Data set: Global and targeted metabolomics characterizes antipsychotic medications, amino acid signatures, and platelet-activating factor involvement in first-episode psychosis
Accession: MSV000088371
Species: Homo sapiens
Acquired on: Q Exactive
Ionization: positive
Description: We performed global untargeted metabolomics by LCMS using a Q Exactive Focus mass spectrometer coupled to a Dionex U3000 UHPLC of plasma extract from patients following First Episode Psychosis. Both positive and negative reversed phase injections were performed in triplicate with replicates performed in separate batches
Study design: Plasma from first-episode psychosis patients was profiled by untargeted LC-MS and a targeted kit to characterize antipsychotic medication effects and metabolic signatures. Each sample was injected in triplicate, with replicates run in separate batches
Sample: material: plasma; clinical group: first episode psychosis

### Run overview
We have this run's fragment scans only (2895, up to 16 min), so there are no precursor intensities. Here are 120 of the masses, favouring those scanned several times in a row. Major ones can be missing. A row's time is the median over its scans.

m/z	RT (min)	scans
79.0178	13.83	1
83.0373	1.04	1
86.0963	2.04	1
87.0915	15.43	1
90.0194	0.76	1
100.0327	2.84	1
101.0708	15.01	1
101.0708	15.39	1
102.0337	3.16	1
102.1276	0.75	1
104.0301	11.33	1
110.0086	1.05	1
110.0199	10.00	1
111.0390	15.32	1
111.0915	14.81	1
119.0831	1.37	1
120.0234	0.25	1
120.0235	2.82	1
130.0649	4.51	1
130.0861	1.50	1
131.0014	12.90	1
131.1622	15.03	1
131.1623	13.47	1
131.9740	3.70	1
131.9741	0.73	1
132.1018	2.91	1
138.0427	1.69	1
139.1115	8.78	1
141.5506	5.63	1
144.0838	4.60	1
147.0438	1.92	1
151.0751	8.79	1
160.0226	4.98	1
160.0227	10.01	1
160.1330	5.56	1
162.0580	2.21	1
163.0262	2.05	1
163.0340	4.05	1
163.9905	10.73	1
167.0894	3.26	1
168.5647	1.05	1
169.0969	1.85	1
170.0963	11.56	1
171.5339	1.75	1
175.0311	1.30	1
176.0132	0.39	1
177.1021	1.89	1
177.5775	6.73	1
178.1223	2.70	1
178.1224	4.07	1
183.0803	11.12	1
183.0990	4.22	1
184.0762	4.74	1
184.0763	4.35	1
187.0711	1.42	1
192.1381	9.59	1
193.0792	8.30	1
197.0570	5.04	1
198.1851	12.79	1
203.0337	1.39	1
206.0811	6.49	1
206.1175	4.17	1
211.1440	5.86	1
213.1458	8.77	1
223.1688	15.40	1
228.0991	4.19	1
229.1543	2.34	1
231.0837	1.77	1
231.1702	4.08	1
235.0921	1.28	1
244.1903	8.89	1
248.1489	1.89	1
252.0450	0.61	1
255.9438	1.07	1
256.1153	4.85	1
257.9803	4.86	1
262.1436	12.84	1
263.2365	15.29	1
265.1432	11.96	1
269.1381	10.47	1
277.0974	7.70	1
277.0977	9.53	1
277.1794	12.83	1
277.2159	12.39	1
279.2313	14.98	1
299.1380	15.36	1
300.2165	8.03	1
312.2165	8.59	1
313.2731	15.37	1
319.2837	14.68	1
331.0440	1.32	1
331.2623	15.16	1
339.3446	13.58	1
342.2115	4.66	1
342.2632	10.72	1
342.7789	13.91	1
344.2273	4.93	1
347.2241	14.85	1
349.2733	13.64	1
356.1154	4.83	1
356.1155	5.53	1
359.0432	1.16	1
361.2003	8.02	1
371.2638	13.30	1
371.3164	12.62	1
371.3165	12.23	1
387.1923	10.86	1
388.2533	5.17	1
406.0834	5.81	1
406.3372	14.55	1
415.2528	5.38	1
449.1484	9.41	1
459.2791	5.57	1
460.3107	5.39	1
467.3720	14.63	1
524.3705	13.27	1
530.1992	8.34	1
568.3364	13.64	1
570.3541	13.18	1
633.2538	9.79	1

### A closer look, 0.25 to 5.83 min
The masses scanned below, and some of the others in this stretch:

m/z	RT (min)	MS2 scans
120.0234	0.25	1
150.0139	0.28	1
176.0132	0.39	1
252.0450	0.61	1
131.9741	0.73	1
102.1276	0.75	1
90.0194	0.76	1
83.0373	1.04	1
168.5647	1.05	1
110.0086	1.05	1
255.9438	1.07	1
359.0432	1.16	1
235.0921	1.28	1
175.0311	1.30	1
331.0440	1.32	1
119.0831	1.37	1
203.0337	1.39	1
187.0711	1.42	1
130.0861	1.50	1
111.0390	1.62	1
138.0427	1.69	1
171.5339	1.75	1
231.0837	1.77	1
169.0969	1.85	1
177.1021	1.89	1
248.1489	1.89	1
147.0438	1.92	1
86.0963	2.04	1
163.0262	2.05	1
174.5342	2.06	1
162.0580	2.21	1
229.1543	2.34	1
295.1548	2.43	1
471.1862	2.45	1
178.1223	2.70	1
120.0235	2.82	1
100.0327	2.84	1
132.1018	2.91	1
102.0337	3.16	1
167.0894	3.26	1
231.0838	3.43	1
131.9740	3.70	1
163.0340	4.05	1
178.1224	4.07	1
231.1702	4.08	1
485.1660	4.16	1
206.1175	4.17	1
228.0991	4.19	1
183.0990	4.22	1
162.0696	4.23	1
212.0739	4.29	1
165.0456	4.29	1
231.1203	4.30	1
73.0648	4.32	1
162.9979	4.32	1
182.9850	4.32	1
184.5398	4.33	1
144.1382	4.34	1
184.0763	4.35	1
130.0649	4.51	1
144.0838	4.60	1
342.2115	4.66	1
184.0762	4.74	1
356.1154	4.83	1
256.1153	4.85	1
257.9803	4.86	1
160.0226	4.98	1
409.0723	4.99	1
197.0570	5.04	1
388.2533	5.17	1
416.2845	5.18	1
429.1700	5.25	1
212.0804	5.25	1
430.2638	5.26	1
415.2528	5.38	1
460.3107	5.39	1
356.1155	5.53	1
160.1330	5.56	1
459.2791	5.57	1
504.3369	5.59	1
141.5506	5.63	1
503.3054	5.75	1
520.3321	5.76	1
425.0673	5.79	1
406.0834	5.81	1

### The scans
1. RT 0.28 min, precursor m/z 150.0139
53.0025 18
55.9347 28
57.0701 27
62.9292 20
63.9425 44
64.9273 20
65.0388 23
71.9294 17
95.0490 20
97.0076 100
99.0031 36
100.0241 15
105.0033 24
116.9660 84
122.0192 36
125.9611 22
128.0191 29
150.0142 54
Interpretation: Losses from the precursor: CO to 122.0192.

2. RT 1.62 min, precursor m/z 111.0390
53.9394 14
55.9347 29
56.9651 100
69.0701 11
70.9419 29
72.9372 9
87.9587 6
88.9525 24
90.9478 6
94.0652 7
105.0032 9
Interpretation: Unassigned.

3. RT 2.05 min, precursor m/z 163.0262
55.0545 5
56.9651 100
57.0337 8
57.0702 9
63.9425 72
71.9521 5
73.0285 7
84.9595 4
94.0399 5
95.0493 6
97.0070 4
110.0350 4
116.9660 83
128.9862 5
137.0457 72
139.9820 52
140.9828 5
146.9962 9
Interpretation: Low-mass fragments fit 73.0285 C3H5O2+, 57.0337 C3H5O+, 55.0545 C4H7+.

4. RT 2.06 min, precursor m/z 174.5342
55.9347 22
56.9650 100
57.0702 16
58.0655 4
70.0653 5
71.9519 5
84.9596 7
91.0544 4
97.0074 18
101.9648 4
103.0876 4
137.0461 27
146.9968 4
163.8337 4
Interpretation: Unassigned.

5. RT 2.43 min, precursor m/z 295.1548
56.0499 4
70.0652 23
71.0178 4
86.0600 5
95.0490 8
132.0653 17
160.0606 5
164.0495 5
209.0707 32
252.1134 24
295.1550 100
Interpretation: C17H19N4O+; most likely C17H18N4O as [M+H]+. No structure assigned. Confidence 0.84.
Ranked candidates for C17H18N4O [M+H]+: 6-piperazin-1-yl-11H-benzo[b][1,4]benzodiazepin-3-ol, Oc1ccc2c(c1)N=C(N1CCNCC1)c1ccccc1N2 (0.28); 6-piperazin-1-yl-11H-benzo[b][1,4]benzodiazepin-8-ol, Oc1ccc2c(c1)C(N1CCNCC1)=Nc1ccccc1N2 (0.09); O=C1CC=CC2=C1C(N1CCNCC1)=Nc1ccccc1N2 (0.07); 6-piperazin-1-yl-11H-benzo[b][1,4]benzodiazepin-2-ol, Oc1ccc2c(c1)Nc1ccccc1C(N1CCNCC1)=N2 (in silico) (0.04); something else (0.52)
Assigned peaks: m/z 295.1550 precursor; m/z 252.1134 C15H14N3O+ (C2H5N lost); m/z 209.0707 C13H9N2O+ (C4H10N2 lost); m/z 95.0490 C6H7O+; m/z 86.0600 C4H8NO+; m/z 70.0652 C4H8N+; m/z 56.0499 C3H6N+

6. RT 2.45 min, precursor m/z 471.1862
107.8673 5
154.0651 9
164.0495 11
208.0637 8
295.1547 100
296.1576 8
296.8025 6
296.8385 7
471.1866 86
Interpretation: Ranked ion formulas (unconfirmed): C23H27N4O7+ 0.13. Losses from the precursor: C6H8O6 to 295.1547.

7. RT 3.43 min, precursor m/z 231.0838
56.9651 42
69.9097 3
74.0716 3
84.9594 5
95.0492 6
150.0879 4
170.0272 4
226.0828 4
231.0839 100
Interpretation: Low-mass fragments fit 95.0492 C6H7O+, 74.0716 C2H8N3+.

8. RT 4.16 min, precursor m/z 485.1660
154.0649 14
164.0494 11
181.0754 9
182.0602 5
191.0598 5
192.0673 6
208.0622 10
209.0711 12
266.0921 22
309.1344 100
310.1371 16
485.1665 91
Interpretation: Ranked ion formulas (unconfirmed): C23H25N4O8+ 0.17. Losses from the precursor: C6H8O6 to 309.1344.

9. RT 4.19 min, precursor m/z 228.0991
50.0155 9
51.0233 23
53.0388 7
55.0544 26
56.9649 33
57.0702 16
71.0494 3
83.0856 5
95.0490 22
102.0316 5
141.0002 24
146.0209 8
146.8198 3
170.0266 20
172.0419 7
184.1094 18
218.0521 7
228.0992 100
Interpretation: Ion formula C12H15NNaO2+; adduct and structure open. Another ion of the same compound would help confirm this. Confidence 0.92.
Assigned peaks: m/z 228.0992 precursor; m/z 184.1094 C11H15NNa+ (CO2 lost); m/z 146.0209 C6H5NNaO2+ (C6H10 lost); m/z 102.0316 C5H5NNa+; m/z 95.0490 C6H7O+; m/z 83.0856 C6H11+; m/z 71.0494 C4H7O+; m/z 57.0702 C4H9+; m/z 55.0544 C4H7+; m/z 53.0388 C4H5+; m/z 51.0233 C4H3+; m/z 50.0155 C4H2+•

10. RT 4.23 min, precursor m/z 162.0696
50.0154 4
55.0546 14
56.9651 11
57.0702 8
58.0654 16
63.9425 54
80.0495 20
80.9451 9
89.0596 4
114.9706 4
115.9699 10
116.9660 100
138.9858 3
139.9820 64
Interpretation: Low-mass fragments fit 58.0654 C3H8N+, 57.0702 C4H9+, 55.0546 C4H7+.

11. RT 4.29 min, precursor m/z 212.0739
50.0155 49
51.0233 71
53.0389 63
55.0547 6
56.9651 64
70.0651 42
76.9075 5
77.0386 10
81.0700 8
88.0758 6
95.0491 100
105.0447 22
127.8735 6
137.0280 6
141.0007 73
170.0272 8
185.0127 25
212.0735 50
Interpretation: Best ion formula, uncertain: C10H14NO2S+. Confidence 0.54.
Ranked candidates for C10H13NO2S [M+H]+: 1-(benzenesulfonyl)pyrrolidine, O=S(=O)(c1ccccc1)N1CCCC1 (0.44); something else (0.56)
Assigned peaks: m/z 212.0735 precursor; m/z 170.0272 C7H8NO2S+ (C3H6 lost); m/z 141.0007 C6H5O2S+ (C4H9N lost); m/z 95.0491 C6H7O+; m/z 88.0758 C4H10NO+; m/z 81.0700 C6H9+; m/z 77.0386 C6H5+; m/z 70.0651 C4H8N+; m/z 55.0547 C4H7+; m/z 53.0389 C4H5+; m/z 51.0233 C4H3+; m/z 50.0155 C4H2+•

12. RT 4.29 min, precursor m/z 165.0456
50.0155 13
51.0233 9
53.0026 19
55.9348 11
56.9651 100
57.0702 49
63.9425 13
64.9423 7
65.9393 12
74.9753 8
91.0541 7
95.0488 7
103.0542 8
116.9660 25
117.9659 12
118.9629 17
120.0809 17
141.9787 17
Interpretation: Low-mass fragments fit 103.0542 C8H7+, 91.0541 C7H7+, 51.0233 C4H3+.

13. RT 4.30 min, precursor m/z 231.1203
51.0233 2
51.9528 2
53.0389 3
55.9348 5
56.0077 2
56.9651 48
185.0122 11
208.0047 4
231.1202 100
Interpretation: Low-mass fragments fit 53.0389 C4H5+, 51.0233 C4H3+.

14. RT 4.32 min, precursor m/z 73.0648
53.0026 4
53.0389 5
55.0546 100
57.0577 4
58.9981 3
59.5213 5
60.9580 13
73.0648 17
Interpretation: C4H9O+; most likely C4H8O as [M+H]+. No structure assigned. Confidence 0.95.
Ranked candidates for C4H8O [M+H]+: Tetrahydrofuran, C1CCOC1 (0.34); Butanone, CCC(C)=O (0.08); 2-methylpropanal, CC(C)C=O (0.06); Cyclobutanol, OC1CCC1 (0.03); something else (0.49)
Assigned peaks: m/z 73.0648 precursor; m/z 55.0546 C4H7+ (H2O lost)

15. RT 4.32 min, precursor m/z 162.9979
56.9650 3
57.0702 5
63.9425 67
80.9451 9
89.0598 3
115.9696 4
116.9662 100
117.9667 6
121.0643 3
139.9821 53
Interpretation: Reads as inorganic or metal-containing ion. Confidence 0.80.

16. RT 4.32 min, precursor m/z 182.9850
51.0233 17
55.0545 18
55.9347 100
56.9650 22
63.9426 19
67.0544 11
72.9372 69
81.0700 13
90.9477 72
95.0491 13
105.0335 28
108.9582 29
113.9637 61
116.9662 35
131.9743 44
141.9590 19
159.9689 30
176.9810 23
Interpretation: Reads as inorganic or metal-containing ion. Confidence 0.80.

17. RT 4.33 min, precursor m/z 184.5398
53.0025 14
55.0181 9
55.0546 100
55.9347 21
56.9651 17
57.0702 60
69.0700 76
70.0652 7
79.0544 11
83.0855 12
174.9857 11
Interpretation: No annotation.

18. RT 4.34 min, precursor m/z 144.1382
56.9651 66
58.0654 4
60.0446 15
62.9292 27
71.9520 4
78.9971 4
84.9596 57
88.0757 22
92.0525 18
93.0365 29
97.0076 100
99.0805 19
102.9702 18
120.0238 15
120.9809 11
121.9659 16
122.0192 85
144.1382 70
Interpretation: Ion formula C8H18NO+; adduct and structure open. A better scan would help confirm this. Some main peaks are unassigned, so the spectrum may be mixed.

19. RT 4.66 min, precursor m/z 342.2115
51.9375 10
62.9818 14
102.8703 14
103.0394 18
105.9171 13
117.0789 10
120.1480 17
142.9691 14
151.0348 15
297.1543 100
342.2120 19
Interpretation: Ranked ion formulas (unconfirmed): C14H32NO8+ 0.22. Losses from the precursor: C2H7N to 297.1543. Low-mass fragments fit 103.0394 C4H7O3+.

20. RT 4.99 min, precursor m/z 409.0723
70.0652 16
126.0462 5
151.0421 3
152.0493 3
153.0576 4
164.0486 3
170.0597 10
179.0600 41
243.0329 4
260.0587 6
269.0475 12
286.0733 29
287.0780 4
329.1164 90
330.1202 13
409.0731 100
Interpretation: [M+H]+ of C17H17ClN4O4S; a weak lead is O=S(=O)(O)Oc1cc2c(cc1Cl)N=C(N1CCNCC1)c1ccccc1N2 or something close to it. Confidence 0.50.
Ranked candidates for C17H17ClN4O4S [M+H]+: O=S(=O)(O)Oc1cc2c(cc1Cl)N=C(N1CCNCC1)c1ccccc1N2 (0.31); O=S(=O)(O)Oc1c(Cl)ccc2c1N=C(N1CCNCC1)c1ccccc1N2 (0.12); O=S(=O)(O)Oc1ccc2c(c1)N=C(N1CCNCC1)c1cc(Cl)ccc1N2 (in silico) (0.03); something else (0.54)
Assigned peaks: m/z 409.0731 precursor; m/z 329.1164 C17H18ClN4O+ (SO3 lost); m/z 286.0733 C15H13ClN3O+; m/z 260.0587 C13H11ClN3O+; m/z 153.0576 C5H13O3S+; m/z 70.0652 C4H8N+

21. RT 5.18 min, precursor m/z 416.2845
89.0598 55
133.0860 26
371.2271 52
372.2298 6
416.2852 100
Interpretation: C18H42NO9+; most likely C18H38O9 as [M+NH4]+. No structure assigned. Confidence 0.74.
Assigned peaks: m/z 416.2852 precursor; m/z 371.2271 C16H35O9+ (C2H7N lost); m/z 133.0860 C6H13O3+; m/z 89.0598 C4H9O2+

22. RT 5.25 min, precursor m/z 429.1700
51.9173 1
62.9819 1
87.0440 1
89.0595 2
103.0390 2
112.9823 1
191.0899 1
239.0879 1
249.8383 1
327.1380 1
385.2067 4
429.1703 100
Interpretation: Low-mass fragments fit 103.0390 C4H7O3+, 89.0595 C4H9O2+, 87.0440 C4H7O2+. Possible markers: 89.0595 (polyethylene glycol unit).

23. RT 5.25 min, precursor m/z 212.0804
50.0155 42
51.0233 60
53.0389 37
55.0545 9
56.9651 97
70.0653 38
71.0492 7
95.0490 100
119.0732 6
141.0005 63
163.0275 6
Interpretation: Low-mass fragments fit 95.0490 C6H7O+, 71.0492 C4H7O+, 70.0653 C4H8N+, 55.0545 C4H7+, 53.0389 C4H5+, 51.0233 C4H3+. Possible markers: 70.0653 (proline immonium).

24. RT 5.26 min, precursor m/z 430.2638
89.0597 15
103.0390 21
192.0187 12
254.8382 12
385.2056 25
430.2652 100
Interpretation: C18H40NO10+; most likely C18H36O10 as [M+NH4]+. No structure assigned. A better scan would help confirm this. Confidence 0.87.
Ranked candidates for C18H36O10 [M+NH4]+: CCOC(=O)COCCOCCOCCOCCOCCOCCOCCO (0.28); COC(=O)CCOCCOCCOCCOCCOCCOCCOCCO (0.11); something else (0.61)
Assigned peaks: m/z 430.2652 precursor; m/z 385.2056 C16H33O10+ (C2H7N lost); m/z 103.0390 C4H7O3+; m/z 89.0597 C4H9O2+

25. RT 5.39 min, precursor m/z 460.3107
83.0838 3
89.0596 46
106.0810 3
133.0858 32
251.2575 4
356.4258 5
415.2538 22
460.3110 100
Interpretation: Tentatively PEG-10EO, CCOCCOCCOCCOCCOCCOCCOCCOCCOCCO (C20H42O10, [M+NH4]+). Confidence 0.51. Class: Organooxygen compounds.
Ranked candidates for C20H42O10 [M+NH4]+: PEG-10EO, CCOCCOCCOCCOCCOCCOCCOCCOCCOCCO (0.51); something else (0.49)
Assigned peaks: m/z 460.3110 precursor; m/z 415.2538 C18H39O10+ (C2H7N lost); m/z 133.0858 C6H13O3+; m/z 89.0596 C4H9O2+

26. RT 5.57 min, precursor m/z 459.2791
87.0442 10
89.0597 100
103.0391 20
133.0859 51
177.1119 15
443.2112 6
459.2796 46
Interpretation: Ion formula C20H43O11+; adduct and structure open. Confidence 0.99. Class: Organooxygen compounds.
Assigned peaks: m/z 459.2796 precursor; m/z 177.1119 C8H17O4+; m/z 133.0859 C6H13O3+; m/z 103.0391 C4H7O3+; m/z 89.0597 C4H9O2+; m/z 87.0442 C4H7O2+

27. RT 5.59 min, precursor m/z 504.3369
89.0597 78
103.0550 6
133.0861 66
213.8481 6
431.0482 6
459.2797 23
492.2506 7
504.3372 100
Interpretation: Tentatively CCOCCOCCOCCOCCOCCOCCOCCOCCOCCOCCO (C22H46O11, [M+NH4]+). Confidence 0.61. Class: Organooxygen compounds.
Ranked candidates for C22H46O11 [M+NH4]+: CCOCCOCCOCCOCCOCCOCCOCCOCCOCCOCCO (0.61); OCCOCCOCCOCCOCCCCOCCOCCOCCOCCOCCO (0.03); something else (0.36)
Assigned peaks: m/z 504.3372 precursor; m/z 459.2797 C20H43O11+ (C2H7N lost); m/z 133.0861 C6H13O3+; m/z 103.0550 C8H7+; m/z 89.0597 C4H9O2+

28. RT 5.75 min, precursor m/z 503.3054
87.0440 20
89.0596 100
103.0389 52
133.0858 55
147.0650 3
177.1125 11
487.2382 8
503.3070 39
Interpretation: Formula C22H46O12, ion [M+H]+. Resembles undecaethylene glycol (OCCOCCOCCOCCOCCOCCOCCOCCOCCOCCOCCO) but not peak for peak; possibly an isomer.
Assigned peaks: m/z 503.3070 precursor; m/z 177.1125 C8H17O4+; m/z 133.0858 C6H13O3+; m/z 89.0596 C4H9O2+; m/z 87.0440 C4H7O2+

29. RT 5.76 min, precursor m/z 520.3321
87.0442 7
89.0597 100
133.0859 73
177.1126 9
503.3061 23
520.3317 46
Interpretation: Elutes with scan 28, and the two masses fit one molecule, C22H46O12, as [M+H]+ there and [M+NH4]+ here. C22H46O12, seen as [M+NH4]+. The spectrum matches undecaethylene glycol, OCCOCCOCCOCCOCCOCCOCCOCCOCCOCCOCCO (MSI level 2).
Assigned peaks: m/z 520.3317 precursor; m/z 503.3061 C22H47O12+ (NH3 lost); m/z 177.1126 C8H17O4+ (piece *CCOCCOCCOCCO); m/z 133.0859 C6H13O3+ (piece *CCOCCOCCO); m/z 89.0597 C4H9O2+ (piece *CCOCCO); m/z 87.0442 C4H7O2+

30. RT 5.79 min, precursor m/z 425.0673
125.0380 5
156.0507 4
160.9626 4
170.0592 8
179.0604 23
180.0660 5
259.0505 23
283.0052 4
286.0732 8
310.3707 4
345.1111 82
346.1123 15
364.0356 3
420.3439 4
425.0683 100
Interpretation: Ranked ion formulas (unconfirmed): C14H21N2O9S2+ 0.82. Top candidate: [M+H]+ of C14H20N2O9S2. If C14H21N2O9S2+: peaks explained: 345.1111 C14H21N2O6S+, 286.0732 C12H16NO5S+, 283.0052 C7H11N2O6S2+, 179.0604 C12H7N2+, 170.0592 C11H8NO+, 156.0507 C3H10NO6+. Losses from the precursor: SO3 to 345.1111.

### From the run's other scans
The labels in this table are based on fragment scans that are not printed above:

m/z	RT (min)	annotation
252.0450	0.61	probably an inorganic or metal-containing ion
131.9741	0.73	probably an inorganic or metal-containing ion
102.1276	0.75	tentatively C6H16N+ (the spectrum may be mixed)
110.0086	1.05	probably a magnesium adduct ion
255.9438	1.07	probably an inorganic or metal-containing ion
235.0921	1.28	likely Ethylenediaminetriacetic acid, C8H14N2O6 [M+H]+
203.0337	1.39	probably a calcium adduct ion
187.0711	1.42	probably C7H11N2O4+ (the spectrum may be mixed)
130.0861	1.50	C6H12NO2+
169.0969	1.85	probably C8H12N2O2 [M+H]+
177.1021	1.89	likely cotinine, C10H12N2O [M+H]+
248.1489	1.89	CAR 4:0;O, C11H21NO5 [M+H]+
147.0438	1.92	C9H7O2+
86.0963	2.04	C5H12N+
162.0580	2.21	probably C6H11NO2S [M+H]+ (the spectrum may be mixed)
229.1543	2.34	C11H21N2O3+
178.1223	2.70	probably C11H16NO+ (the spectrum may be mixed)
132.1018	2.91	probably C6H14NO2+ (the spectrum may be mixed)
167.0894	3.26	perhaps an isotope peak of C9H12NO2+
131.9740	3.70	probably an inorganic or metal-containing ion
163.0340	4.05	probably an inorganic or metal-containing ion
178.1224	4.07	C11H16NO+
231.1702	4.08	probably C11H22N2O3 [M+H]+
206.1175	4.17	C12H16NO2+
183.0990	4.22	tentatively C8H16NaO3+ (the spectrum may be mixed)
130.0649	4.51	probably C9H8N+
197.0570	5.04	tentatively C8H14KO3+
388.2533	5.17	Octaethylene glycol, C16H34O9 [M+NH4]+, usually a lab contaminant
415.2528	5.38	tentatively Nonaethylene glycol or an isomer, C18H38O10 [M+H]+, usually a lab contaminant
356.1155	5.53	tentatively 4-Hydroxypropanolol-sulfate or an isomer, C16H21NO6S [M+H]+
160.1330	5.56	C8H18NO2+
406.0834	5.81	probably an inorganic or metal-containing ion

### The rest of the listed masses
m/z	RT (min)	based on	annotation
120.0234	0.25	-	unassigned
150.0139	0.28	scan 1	unassigned
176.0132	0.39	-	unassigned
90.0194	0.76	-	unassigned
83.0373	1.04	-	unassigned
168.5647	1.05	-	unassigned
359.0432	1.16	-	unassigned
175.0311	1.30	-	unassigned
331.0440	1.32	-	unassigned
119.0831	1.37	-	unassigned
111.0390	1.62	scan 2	unassigned
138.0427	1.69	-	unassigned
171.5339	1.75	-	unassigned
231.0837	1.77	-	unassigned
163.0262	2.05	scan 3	unassigned
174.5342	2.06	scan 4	unassigned
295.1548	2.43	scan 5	probably C17H18N4O [M+H]+
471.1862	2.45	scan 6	unassigned
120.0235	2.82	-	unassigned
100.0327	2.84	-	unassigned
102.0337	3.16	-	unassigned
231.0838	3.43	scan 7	unassigned
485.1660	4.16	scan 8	unassigned
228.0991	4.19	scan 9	probably C12H15NNaO2+
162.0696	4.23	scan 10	unassigned
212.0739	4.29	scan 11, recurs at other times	tentatively C10H14NO2S+ (perhaps background, or a peak's tail)
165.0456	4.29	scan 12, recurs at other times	unassigned (perhaps background, or a peak's tail)
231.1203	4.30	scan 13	unassigned
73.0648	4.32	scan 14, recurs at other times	probably C4H8O [M+H]+ (perhaps background, or a peak's tail)
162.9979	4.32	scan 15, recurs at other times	probably an inorganic or metal-containing ion (perhaps background, or a peak's tail)
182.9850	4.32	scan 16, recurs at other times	probably an inorganic or metal-containing ion (perhaps background, or a peak's tail)
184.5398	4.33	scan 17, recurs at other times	unassigned (perhaps background, or a peak's tail)
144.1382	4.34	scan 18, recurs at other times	probably C8H18NO+ (the spectrum may be mixed) (perhaps background, or a peak's tail)
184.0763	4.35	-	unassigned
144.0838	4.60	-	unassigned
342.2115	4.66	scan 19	unassigned
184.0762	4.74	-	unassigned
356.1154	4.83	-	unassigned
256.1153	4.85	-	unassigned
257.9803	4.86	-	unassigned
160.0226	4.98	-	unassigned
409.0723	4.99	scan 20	tentatively O=S(=O)(O)Oc1cc2c(cc1Cl)N=C(N1CCNCC1)c1ccccc1N2 or an isomer, C17H17ClN4O4S [M+H]+
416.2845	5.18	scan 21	probably C18H38O9 [M+NH4]+
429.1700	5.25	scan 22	unassigned
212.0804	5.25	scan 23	unassigned
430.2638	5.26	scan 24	probably C18H36O10 [M+NH4]+
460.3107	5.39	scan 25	tentatively PEG-10EO, C20H42O10 [M+NH4]+, usually a lab contaminant
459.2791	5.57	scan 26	C20H43O11+, in a PEG-type series, so probably a contaminant
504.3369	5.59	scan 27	tentatively CCOCCOCCOCCOCCOCCOCCOCCOCCOCCOCCO, C22H46O11 [M+NH4]+, usually a lab contaminant
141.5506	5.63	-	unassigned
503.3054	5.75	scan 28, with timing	probably [M+H]+ of the molecule that gives 520.3321 (putatively undecaethylene glycol), usually a lab contaminant
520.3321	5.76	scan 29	putatively undecaethylene glycol, C22H46O12 [M+NH4]+, usually a lab contaminant
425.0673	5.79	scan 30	unassigned

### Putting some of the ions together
- At 5.76 min, 2 masses probably come from one molecule, putatively undecaethylene glycol (C22H46O12), usually a lab contaminant: 520.3321 [M+NH4]+ and 503.3054 [M+H]+.